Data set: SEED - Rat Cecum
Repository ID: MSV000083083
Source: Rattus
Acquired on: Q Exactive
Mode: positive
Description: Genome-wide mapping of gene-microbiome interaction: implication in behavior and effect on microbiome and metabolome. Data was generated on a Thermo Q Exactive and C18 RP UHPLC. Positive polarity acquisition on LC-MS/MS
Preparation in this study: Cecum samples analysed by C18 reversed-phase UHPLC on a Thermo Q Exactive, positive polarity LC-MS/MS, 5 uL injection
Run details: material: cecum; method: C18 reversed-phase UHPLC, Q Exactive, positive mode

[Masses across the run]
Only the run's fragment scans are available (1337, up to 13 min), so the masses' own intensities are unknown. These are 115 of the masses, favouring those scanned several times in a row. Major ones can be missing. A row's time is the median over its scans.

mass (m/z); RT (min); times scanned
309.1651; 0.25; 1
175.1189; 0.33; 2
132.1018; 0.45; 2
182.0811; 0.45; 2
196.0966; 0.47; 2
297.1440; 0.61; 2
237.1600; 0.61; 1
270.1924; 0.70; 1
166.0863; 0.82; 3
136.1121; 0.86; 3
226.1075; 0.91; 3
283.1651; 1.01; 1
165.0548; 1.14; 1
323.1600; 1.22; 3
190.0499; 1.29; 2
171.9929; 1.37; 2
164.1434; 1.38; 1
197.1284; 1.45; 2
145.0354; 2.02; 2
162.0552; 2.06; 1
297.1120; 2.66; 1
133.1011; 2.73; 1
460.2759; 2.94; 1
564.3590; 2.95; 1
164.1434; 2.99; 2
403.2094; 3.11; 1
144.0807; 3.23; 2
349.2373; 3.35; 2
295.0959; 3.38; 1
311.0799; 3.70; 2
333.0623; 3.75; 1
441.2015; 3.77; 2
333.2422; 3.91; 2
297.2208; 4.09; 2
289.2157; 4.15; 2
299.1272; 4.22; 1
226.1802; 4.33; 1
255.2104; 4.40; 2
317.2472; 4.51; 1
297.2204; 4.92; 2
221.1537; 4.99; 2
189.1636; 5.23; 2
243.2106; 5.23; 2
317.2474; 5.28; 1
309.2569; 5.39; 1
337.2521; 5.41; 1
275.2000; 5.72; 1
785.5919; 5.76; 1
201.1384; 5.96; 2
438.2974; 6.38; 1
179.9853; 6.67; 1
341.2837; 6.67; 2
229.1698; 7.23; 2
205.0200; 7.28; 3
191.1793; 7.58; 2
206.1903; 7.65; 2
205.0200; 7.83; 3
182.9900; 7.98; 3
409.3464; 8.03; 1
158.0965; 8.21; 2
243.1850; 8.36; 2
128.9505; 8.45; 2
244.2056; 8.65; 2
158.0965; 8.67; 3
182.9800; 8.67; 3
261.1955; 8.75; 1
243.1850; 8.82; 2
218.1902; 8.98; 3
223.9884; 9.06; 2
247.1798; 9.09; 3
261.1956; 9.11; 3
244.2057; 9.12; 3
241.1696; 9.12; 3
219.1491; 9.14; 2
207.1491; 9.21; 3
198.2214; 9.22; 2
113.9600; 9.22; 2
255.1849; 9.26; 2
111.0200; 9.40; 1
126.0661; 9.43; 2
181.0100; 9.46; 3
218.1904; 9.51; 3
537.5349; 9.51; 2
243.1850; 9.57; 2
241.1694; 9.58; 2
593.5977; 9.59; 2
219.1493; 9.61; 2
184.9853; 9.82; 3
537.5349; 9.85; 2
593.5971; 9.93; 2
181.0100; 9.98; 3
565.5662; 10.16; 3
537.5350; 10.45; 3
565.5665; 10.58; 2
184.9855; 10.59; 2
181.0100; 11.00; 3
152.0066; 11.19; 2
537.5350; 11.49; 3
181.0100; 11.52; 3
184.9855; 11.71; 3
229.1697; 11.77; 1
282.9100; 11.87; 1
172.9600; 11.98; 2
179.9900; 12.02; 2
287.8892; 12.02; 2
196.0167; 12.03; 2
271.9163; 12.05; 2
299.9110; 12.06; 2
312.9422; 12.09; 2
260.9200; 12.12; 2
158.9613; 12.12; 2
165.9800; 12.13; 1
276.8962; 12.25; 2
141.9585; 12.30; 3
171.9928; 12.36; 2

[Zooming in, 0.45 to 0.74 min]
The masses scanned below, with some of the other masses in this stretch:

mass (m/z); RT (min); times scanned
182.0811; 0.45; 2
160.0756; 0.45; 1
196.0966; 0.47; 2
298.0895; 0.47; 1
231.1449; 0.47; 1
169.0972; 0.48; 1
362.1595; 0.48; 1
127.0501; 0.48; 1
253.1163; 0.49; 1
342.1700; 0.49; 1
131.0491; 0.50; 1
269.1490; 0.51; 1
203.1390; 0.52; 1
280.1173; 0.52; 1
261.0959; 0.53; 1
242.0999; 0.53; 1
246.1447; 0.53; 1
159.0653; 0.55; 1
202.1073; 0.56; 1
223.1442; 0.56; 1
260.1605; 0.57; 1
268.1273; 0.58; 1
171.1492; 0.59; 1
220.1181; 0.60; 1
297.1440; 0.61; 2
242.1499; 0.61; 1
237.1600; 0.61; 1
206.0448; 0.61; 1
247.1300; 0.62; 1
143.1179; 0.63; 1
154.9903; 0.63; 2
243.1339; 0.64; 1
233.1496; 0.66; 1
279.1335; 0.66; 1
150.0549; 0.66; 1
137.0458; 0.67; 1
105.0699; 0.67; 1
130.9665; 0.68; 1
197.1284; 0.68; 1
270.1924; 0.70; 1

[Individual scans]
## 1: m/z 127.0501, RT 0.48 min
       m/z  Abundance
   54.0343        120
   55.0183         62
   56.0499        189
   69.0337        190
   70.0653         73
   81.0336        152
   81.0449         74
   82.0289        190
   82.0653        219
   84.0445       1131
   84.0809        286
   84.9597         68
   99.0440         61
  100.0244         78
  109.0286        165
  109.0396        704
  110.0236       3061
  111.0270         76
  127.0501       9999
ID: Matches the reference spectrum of Thymine. Formula C5H6N2O2, ion [M+H]+, structure Cc1cnc(O)nc1O. Belongs to Organoheterocyclic compounds > Diazines.
Peak formulas, by exact mass:
127.0501 = C5H7N2O2+ (precursor)
110.0236 = C5H4NO2+ (NH3 lost)
109.0396 = C5H5N2O+ (H2O lost)
84.0445 = C4H6NO+ (HNCO lost)
82.0289 = C4H4NO+ (CH3NO lost)
81.0449 = C4H5N2+ (CH2O2 lost)
56.0499 = C3H6N+ (C2HNO2 lost)
54.0343 = C3H4N+ (C2H3NO2 lost)

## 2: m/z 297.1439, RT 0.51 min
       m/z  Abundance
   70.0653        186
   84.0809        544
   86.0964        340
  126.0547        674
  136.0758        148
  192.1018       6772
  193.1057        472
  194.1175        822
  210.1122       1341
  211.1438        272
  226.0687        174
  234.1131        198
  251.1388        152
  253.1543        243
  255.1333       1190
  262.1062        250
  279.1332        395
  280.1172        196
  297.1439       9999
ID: Ion C14H21N2O5+, likely [M+H]+ of C14H20N2O5; structure open. Confidence 0.86.
Chance of each structure for C14H20N2O5 [M+H]+:
CC(=O)NC(CCCCn1cc(O)c(=O)cc1C)C(=O)O (in silico) 0.10
CC(=O)NC(CCCCn1ccc(=O)c(O)c1C)C(=O)O (in silico) 0.05
CC(=O)NC(CCCCNCC(=O)c1ccco1)C(=O)O (in silico) 0.03
other 0.82
Peak formulas, by exact mass:
297.1439 = C14H21N2O5+ (precursor)
279.1332 = C14H19N2O4+ (H2O lost)
255.1333 = C12H19N2O4+ (C2H2O lost)
211.1438 = C11H19N2O2+ (C3H2O3 lost)
210.1122 = C11H16NO3+ (C3H5NO2 lost)
194.1175 = C11H16NO2+
192.1018 = C11H14NO2+
126.0547 = C6H8NO2+
86.0964 = C5H12N+
84.0809 = C5H10N+

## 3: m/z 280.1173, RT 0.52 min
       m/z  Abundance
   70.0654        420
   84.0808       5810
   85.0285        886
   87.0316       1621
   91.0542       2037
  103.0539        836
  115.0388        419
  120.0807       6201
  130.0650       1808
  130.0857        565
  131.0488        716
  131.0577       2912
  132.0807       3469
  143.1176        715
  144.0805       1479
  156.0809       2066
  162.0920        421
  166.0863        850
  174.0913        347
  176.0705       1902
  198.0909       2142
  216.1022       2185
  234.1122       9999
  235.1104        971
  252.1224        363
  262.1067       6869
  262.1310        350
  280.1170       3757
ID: Ion formula C14H18NO5+; adduct and structure open. Confidence 0.99. Class: Carboxylic acids and derivatives.
Chance of each structure for C14H19NO6 [M+H-H2O]+:
O=C(O)C(Cc1ccccc1)NCC(=O)C(O)C(O)CO 0.27
O=C(O)C(Cc1ccccc1)NCC1(O)OCC(O)C1O 0.11
other 0.62
Peak formulas, by exact mass:
280.1170 = C14H18NO5+ (precursor)
262.1067 = C14H16NO4+ (H2O lost)
234.1122 = C13H16NO3+ (CH2O2 lost)
216.1022 = C13H14NO2+ (CH2O2 + H2O lost)
198.0909 = C13H12NO+
176.0705 = C10H10NO2+
166.0863 = C9H12NO2+
162.0920 = C10H12NO+
156.0809 = C11H10N+
144.0805 = C10H10N+
132.0807 = C9H10N+
131.0488 = C9H7O+
130.0857 = C6H12NO2+
130.0650 = C9H8N+
120.0807 = C8H10N+
115.0388 = C5H7O3+
103.0539 = C8H7+
91.0542 = C7H7+
85.0285 = C4H5O2+
84.0808 = C5H10N+
70.0654 = C4H8N+

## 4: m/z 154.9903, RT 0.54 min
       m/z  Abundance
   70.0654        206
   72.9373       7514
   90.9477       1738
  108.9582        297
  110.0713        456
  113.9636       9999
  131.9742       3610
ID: Reads as inorganic or metal-containing ion. Confidence 0.80.

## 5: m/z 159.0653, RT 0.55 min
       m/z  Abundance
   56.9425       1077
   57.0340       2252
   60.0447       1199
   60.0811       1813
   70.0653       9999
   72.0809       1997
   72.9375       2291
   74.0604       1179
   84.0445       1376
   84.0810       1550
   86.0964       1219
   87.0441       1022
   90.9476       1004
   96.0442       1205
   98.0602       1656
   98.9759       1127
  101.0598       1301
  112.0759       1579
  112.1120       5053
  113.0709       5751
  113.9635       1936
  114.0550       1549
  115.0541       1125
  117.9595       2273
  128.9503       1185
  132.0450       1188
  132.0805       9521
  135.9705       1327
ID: Fragments with one fitting formula: 114.0550 C5H8NO2+, 113.0709 C5H9N2O+, 101.0598 C5H9O2+, 98.0602 C5H8NO+, 96.0442 C5H6NO+, 87.0441 C4H7O2+, 84.0445 C4H6NO+, 57.0340 C3H5O+. Formula: undetermined. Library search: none.

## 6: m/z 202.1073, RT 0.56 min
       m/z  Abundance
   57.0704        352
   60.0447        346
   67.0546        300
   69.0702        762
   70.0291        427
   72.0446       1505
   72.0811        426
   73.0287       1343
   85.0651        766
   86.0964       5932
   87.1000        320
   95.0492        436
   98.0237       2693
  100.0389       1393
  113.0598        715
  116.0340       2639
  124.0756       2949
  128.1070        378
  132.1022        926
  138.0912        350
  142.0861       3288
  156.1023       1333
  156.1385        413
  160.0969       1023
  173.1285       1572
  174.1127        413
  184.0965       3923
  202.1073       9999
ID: Ion formula C9H16NO4+; adduct and structure open. Confidence 1.00. Class: Organooxygen compounds.
Peak formulas, by exact mass:
202.1073 = C9H16NO4+ (precursor)
184.0965 = C9H14NO3+ (H2O lost)
174.1127 = C8H16NO3+ (CO lost)
160.0969 = C7H14NO3+ (C2H2O lost)
156.1023 = C8H14NO2+ (CH2O2 lost)
142.0861 = C7H12NO2+ (C2H4O2 lost)
138.0912 = C8H12NO+ (CH2O2 + H2O lost)
132.1022 = C6H14NO2+ (C3H2O2 lost)
128.1070 = C7H14NO+ (C2H2O3 lost)
124.0756 = C7H10NO+ (C2H6O3 lost)
116.0340 = C4H6NO3+ (C5H10O lost)
113.0598 = C6H9O2+ (C3H7NO2 lost)
100.0389 = C4H6NO2+
98.0237 = C4H4NO2+
95.0492 = C6H7O+
86.0964 = C5H12N+
85.0651 = C5H9O+
73.0287 = C3H5O2+
72.0811 = C4H10N+
72.0446 = C3H6NO+
70.0291 = C3H4NO+
69.0702 = C5H9+
67.0546 = C5H7+
60.0447 = C2H6NO+
57.0704 = C4H9+

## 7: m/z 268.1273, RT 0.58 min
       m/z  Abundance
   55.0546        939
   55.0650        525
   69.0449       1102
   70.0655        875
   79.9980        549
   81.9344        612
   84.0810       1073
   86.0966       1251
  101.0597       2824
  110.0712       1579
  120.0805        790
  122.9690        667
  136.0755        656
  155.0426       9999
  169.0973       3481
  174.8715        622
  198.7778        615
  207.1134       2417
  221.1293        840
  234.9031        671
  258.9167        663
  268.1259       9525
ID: Best ion formula, uncertain: C10H19N3NaO4+. Confidence 0.65.
Chance of each structure for C10H19N3O4 [M+Na]+:
Ile-Asn, CCC(C)C(N)C(=O)NC(CC(N)=O)C(=O)O 0.08
leucylasparagine, CC(C)CC(N)C(=O)NC(CC(N)=O)C(=O)O 0.04
other 0.88
Peak formulas, by exact mass:
268.1259 = C10H19N3NaO4+ (precursor)
169.0973 = C8H13N2O2+ (C2H6NNaO2 lost)
155.0426 = C4H8N2NaO3+
136.0755 = C8H10NO+
122.9690 = C3NaO4+
120.0805 = C8H10N+
110.0712 = C5H8N3+
101.0597 = C5H9O2+
86.0966 = C5H12N+
84.0810 = C5H10N+
70.0655 = C4H8N+
69.0449 = C3H5N2+
55.0546 = C4H7+

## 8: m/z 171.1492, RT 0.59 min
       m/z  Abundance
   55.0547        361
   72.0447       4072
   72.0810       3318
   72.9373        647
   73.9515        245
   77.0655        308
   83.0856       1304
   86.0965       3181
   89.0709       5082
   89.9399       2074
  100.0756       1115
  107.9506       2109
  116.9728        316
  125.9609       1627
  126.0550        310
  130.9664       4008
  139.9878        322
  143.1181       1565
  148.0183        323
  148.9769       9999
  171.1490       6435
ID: Best ion formula, uncertain: C9H19N2O+.

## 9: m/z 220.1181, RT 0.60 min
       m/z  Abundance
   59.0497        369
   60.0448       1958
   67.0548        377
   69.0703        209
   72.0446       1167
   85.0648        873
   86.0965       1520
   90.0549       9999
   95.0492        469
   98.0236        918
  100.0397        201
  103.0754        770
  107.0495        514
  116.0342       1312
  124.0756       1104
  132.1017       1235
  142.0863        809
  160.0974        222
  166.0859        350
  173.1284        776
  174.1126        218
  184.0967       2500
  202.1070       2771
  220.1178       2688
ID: Neutral formula C9H17NO5 ([M+H]+); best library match pantothenic acid, SMILES CC(C)(CO)C(O)C(=O)NCCC(=O)O. (Organic oxygen compounds > Organooxygen compounds).
Peak formulas, by exact mass:
220.1178 = C9H18NO5+ (precursor)
202.1070 = C9H16NO4+ (H2O lost)
184.0967 = C9H14NO3+ (2 H2O lost)
174.1126 = C8H16NO3+ (CH2O2 lost)
166.0859 = C9H12NO2+ (3 H2O lost)
160.0974 = C7H14NO3+ from *CNC(=O)C(O)C(C)(C)CO
142.0863 = C7H12NO2+ (C2H6O3 lost)
124.0756 = C7H10NO+
116.0342 = C4H6NO3+ from *C(=O)NCCC(=O)O
103.0754 = C5H11O2+ from *C(O)C(C)(C)CO
100.0397 = C4H6NO2+
98.0236 = C4H4NO2+
95.0492 = C6H7O+
90.0549 = C3H8NO2+
86.0965 = C5H12N+
85.0648 = C5H9O+
72.0446 = C3H6NO+
69.0703 = C5H9+
67.0548 = C5H7+
59.0497 = C3H7O+

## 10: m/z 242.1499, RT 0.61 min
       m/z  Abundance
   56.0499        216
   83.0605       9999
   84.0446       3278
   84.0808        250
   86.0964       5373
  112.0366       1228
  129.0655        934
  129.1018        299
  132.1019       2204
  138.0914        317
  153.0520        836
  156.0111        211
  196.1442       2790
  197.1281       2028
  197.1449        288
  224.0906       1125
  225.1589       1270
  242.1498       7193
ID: Ion formula C11H20N3O3+; adduct and structure open. Confidence 0.99. Class: Carboxylic acids and derivatives.
Peak formulas, by exact mass:
242.1498 = C11H20N3O3+ (precursor)
197.1281 = C10H17N2O2+ (CH3NO lost)
196.1442 = C10H18N3O+ (CH2O2 lost)
132.1019 = C6H14NO2+
129.0655 = C5H9N2O2+
86.0964 = C5H12N+
84.0446 = C4H6NO+
83.0605 = C4H7N2+

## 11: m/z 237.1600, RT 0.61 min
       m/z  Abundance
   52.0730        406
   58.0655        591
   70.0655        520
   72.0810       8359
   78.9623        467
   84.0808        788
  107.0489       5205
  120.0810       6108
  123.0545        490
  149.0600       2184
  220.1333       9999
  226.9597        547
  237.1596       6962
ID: [M+H]+ of C13H20N2O2; best candidate, uncertain: N-(4-aminobutyl)-3-(4-hydroxyphenyl)propanimidic acid, NCCCCNC(=O)CCc1ccc(O)cc1. Confidence 0.64.
Chance of each structure for C13H20N2O2 [M+H]+:
N-(4-aminobutyl)-3-(4-hydroxyphenyl)propanimidic acid, NCCCCNC(=O)CCc1ccc(O)cc1 0.64
N-(4-aminobutyl)-3-(2-hydroxyphenyl)propanamide, NCCCCNC(=O)CCc1ccccc1O 0.03
other 0.33
Peak formulas, by exact mass:
237.1596 = C13H21N2O2+ (precursor)
220.1333 = C13H18NO2+ (NH3 lost)
149.0600 = C9H9O2+ (C4H12N2 lost)
123.0545 = C6H7N2O+
120.0810 = C8H10N+
107.0489 = C7H7O+
84.0808 = C5H10N+
72.0810 = C4H10N+
70.0655 = C4H8N+
58.0655 = C3H8N+

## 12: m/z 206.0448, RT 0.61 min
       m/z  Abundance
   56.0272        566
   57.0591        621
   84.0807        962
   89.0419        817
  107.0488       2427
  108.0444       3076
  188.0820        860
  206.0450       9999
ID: Best ion formula, uncertain: C10H8NO4+. A better scan would help confirm this. Confidence 0.87.
Chance of each structure for C10H7NO4 [M+H]+:
8-hydroxy-4-methyl-1H-quinoline-2,5,6-trione, Cc1cc(=O)[nH]c2c1C(=O)C(=O)C=C2O 0.10
4,5,8-trihydroxy-1-iminonaphthalen-2-one, N=C1C(=O)C=C(O)c2c(O)ccc(O)c21 0.05
xanthurenic acid, O=C(O)c1cc(O)c2cccc(O)c2n1 0.04
other 0.81
Peak formulas, by exact mass:
206.0450 = C10H8NO4+ (precursor)
108.0444 = C6H6NO+ (C4H2O3 lost)
107.0488 = C7H7O+ (C3HNO3 lost)

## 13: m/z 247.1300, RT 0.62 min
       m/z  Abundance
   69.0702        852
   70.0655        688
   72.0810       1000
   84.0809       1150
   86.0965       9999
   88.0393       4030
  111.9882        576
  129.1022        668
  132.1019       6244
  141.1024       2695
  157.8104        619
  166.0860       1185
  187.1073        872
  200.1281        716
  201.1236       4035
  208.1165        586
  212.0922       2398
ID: [M+H]+ of C10H18N2O5; a weak lead is aspartylleucine, CC(C)CC(NC(=O)C(N)CC(=O)O)C(=O)O or something close to it. Confidence 0.64. Class: Carboxylic acids and derivatives.
Peak formulas, by exact mass:
212.0922 = C10H14NO4+ (H2O + NH3 lost)
201.1236 = C9H17N2O3+ (CH2O2 lost)
187.1073 = C8H15N2O3+ (C2H4O2 lost)
166.0860 = C9H12NO2+
141.1024 = C7H13N2O+
132.1019 = C6H14NO2+
129.1022 = C6H13N2O+
88.0393 = C3H6NO2+
86.0965 = C5H12N+
84.0809 = C5H10N+
72.0810 = C4H10N+
70.0655 = C4H8N+
69.0702 = C5H9+

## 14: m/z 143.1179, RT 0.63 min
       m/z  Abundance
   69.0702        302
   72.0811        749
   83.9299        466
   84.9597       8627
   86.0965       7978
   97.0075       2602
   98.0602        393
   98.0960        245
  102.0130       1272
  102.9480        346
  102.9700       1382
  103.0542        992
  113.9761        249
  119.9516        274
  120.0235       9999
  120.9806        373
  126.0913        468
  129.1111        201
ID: Ion C7H15N2O+, likely [M+H]+ of C7H14N2O; structure open. Some main peaks are unassigned, so the spectrum may be mixed.

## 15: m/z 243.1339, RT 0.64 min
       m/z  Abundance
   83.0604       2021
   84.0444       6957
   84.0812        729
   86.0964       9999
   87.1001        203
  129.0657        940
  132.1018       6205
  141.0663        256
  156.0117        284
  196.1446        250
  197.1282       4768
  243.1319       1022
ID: Ion formula C11H19N2O4+; adduct and structure open. Confidence 1.00.
Peak formulas, by exact mass:
243.1319 = C11H19N2O4+ (precursor)
197.1282 = C10H17N2O2+ (CH2O2 lost)
132.1018 = C6H14NO2+
129.0657 = C5H9N2O2+
86.0964 = C5H12N+
84.0812 = C5H10N+
84.0444 = C4H6NO+
83.0604 = C4H7N2+

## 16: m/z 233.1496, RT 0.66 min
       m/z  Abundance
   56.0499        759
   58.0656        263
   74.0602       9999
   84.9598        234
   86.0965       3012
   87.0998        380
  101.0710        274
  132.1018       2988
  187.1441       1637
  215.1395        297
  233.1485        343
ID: Ion C10H21N2O4+, likely [M+H]+ of C10H20N2O4; structure open. Confidence 0.99. Class: Carboxylic acids and derivatives.
Peak formulas, by exact mass:
233.1485 = C10H21N2O4+ (precursor)
187.1441 = C9H19N2O2+ (CH2O2 lost)
132.1018 = C6H14NO2+
86.0965 = C5H12N+
74.0602 = C3H8NO+
56.0499 = C3H6N+

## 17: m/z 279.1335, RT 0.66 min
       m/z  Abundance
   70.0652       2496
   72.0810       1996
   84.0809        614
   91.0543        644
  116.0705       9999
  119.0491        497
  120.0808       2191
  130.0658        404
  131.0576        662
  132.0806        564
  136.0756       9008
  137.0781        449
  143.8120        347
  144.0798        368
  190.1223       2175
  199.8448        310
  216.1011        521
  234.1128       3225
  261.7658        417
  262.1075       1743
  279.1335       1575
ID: tyrosyl-proline, C14H18N2O4, [M+H]+, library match (level 2). SMILES NC(Cc1ccc(O)cc1)C(=O)N1CCCC1C(=O)O. (Organic acids and derivatives / Carboxylic acids and derivatives).
Peak formulas, by exact mass:
279.1335 = C14H19N2O4+ (precursor)
262.1075 = C14H16NO4+ (NH3 lost)
234.1128 = C13H16NO3+ (CH3NO lost)
216.1011 = C13H14NO2+ (CH5NO2 lost)
144.0798 = C10H10N+
136.0756 = C8H10NO+ tyrosine immonium
132.0806 = C9H10N+
130.0658 = C9H8N+
120.0808 = C8H10N+ phenylalanine immonium
119.0491 = C8H7O+
116.0705 = C5H10NO2+ from *N1CCCC1C(=O)O
91.0543 = C7H7+ benzyl/tropylium
84.0809 = C5H10N+
72.0810 = C4H10N+
70.0652 = C4H8N+ pyrrolinium (proline/pyrrolidine immonium)

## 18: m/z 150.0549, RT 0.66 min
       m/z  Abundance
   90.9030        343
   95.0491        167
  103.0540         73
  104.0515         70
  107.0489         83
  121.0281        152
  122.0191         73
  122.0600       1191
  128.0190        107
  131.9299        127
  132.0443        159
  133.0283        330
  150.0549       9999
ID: Ion formula C8H8NO2+; adduct and structure open. Confidence 1.00.
Peak formulas, by exact mass:
150.0549 = C8H8NO2+ (precursor)
133.0283 = C8H5O2+ (NH3 lost)
132.0443 = C8H6NO+ (H2O lost)
122.0600 = C7H8NO+ (CO lost)
121.0281 = C7H5O2+ (CH3N lost)
107.0489 = C7H7O+ (HNCO lost)
95.0491 = C6H7O+ (C2HNO lost)

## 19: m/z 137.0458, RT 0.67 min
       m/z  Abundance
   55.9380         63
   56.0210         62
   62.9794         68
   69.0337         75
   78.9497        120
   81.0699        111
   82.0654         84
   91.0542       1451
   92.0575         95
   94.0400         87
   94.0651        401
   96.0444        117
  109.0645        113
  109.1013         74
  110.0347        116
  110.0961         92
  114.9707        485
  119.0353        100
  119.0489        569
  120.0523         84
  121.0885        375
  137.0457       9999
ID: Ion formula C5H5N4O+; adduct and structure open.

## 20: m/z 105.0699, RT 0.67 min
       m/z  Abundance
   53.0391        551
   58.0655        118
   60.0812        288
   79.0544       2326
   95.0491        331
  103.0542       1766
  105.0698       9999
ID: Ion formula C8H9+; adduct and structure open. Confidence 1.00.
Peak formulas, by exact mass:
105.0698 = C8H9+ (precursor)
79.0544 = C6H7+ (C2H2 lost)
53.0391 = C4H5+ (C4H4 lost)

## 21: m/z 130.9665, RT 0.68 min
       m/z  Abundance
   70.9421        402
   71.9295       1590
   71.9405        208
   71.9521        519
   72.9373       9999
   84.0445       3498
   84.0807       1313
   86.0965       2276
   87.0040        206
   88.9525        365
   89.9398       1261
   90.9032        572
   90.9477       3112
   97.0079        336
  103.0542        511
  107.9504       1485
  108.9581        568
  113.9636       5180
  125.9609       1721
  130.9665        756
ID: Likely iron adduct ion: FeC2H5NO2+. Confidence 0.97.

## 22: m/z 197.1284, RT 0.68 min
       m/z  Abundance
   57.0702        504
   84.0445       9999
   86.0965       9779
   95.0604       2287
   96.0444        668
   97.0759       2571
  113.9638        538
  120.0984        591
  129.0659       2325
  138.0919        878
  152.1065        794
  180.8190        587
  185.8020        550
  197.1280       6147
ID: Ion formula C10H17N2O2+; adduct and structure open. Confidence 0.93.
Peak formulas, by exact mass:
197.1280 = C10H17N2O2+ (precursor)
152.1065 = C9H14NO+ (CH3NO lost)
138.0919 = C8H12NO+ (C2H5NO lost)
129.0659 = C5H9N2O2+ (C5H8 lost)
97.0759 = C5H9N2+
96.0444 = C5H6NO+
95.0604 = C5H7N2+
86.0965 = C5H12N+
84.0445 = C4H6NO+
57.0702 = C4H9+

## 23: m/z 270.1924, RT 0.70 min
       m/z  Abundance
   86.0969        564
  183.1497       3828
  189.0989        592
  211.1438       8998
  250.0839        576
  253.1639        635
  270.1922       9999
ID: [M+H]+ of C12H23N5O2; a weak lead is cyclo(L-Leu-Arg), CC(C)CC1NC(=O)C(CCCNC(=N)N)NC1=O or something close to it. Confidence 0.51. Class: Carboxylic acids and derivatives.
Chance of each structure for C12H23N5O2 [M+H]+:
cyclo(L-Leu-Arg), CC(C)CC1NC(=O)C(CCCNC(=N)N)NC1=O 0.44
CCC(C)C1NC(=O)C(CCCNC(=N)N)NC1=O (in silico) 0.07
other 0.49
Peak formulas, by exact mass:
270.1922 = C12H24N5O2+ (precursor)
211.1438 = C11H19N2O2+ (CH5N3 lost)
183.1497 = C10H19N2O+ (C2H5N3O lost)
86.0969 = C5H12N+

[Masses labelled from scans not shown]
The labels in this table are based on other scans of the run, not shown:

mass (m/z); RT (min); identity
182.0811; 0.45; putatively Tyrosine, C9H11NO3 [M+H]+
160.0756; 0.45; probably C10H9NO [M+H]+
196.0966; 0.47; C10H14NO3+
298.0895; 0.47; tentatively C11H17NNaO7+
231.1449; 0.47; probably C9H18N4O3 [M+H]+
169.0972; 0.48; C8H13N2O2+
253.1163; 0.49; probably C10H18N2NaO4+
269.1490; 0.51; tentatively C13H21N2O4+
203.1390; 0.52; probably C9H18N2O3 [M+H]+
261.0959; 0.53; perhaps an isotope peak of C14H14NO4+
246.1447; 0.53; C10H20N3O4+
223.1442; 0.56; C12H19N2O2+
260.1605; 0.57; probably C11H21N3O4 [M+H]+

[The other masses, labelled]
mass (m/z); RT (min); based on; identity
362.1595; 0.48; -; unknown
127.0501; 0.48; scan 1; putatively Thymine, C5H6N2O2 [M+H]+
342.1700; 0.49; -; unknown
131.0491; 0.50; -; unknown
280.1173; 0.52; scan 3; C14H18NO5+
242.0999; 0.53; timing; probably [M+Na]+ of the molecule that gives 220.1181 (putatively pantothenic acid)
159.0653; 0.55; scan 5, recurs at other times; unknown (perhaps background, or a peak's tail)
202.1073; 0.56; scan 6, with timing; probably [M+H-H2O]+ of the molecule that gives 220.1181 (putatively pantothenic acid)
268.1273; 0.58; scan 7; tentatively C10H19N3NaO4+
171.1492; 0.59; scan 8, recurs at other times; tentatively C9H19N2O+ (perhaps background, or a peak's tail)
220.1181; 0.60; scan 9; putatively pantothenic acid, C9H17NO5 [M+H]+
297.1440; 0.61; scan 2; probably C14H20N2O5 [M+H]+
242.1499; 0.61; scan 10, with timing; probably [M+H-H2O]+ of the molecule that gives 260.1605 (C11H21N3O4)
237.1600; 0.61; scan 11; tentatively N-(4-aminobutyl)-3-(4-hydroxyphenyl)propanimidic acid, C13H20N2O2 [M+H]+
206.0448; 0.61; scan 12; tentatively C10H8NO4+
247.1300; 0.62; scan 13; tentatively aspartylleucine or an isomer, C10H18N2O5 [M+H]+
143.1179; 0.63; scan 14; probably C7H14N2O [M+H]+ (the spectrum may be mixed)
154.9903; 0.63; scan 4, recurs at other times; probably an inorganic or metal-containing ion (perhaps background, or a peak's tail)
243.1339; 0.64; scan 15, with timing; probably [M+H-NH3]+ of the molecule that gives 260.1605 (C11H21N3O4)
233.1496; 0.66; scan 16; probably C10H20N2O4 [M+H]+
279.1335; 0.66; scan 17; putatively tyrosyl-proline, C14H18N2O4 [M+H]+
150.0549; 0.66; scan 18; C8H8NO2+
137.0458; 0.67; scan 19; probably C5H5N4O+
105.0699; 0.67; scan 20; C8H9+
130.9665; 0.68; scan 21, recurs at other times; probably an iron adduct ion (perhaps background, or a peak's tail)
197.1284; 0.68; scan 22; C10H17N2O2+
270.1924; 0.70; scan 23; tentatively cyclo(L-Leu-Arg) or an isomer, C12H23N5O2 [M+H]+

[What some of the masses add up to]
- At 0.57 min, 3 masses probably come from one molecule, C11H21N3O4: 260.1605 [M+H]+, 242.1499 [M+H-H2O]+ and 243.1339 [M+H-NH3]+.
- At 0.60 min, 3 masses probably come from one molecule, putatively pantothenic acid (C9H17NO5): 220.1181 [M+H]+, 242.0999 [M+Na]+ and 202.1073 [M+H-H2O]+.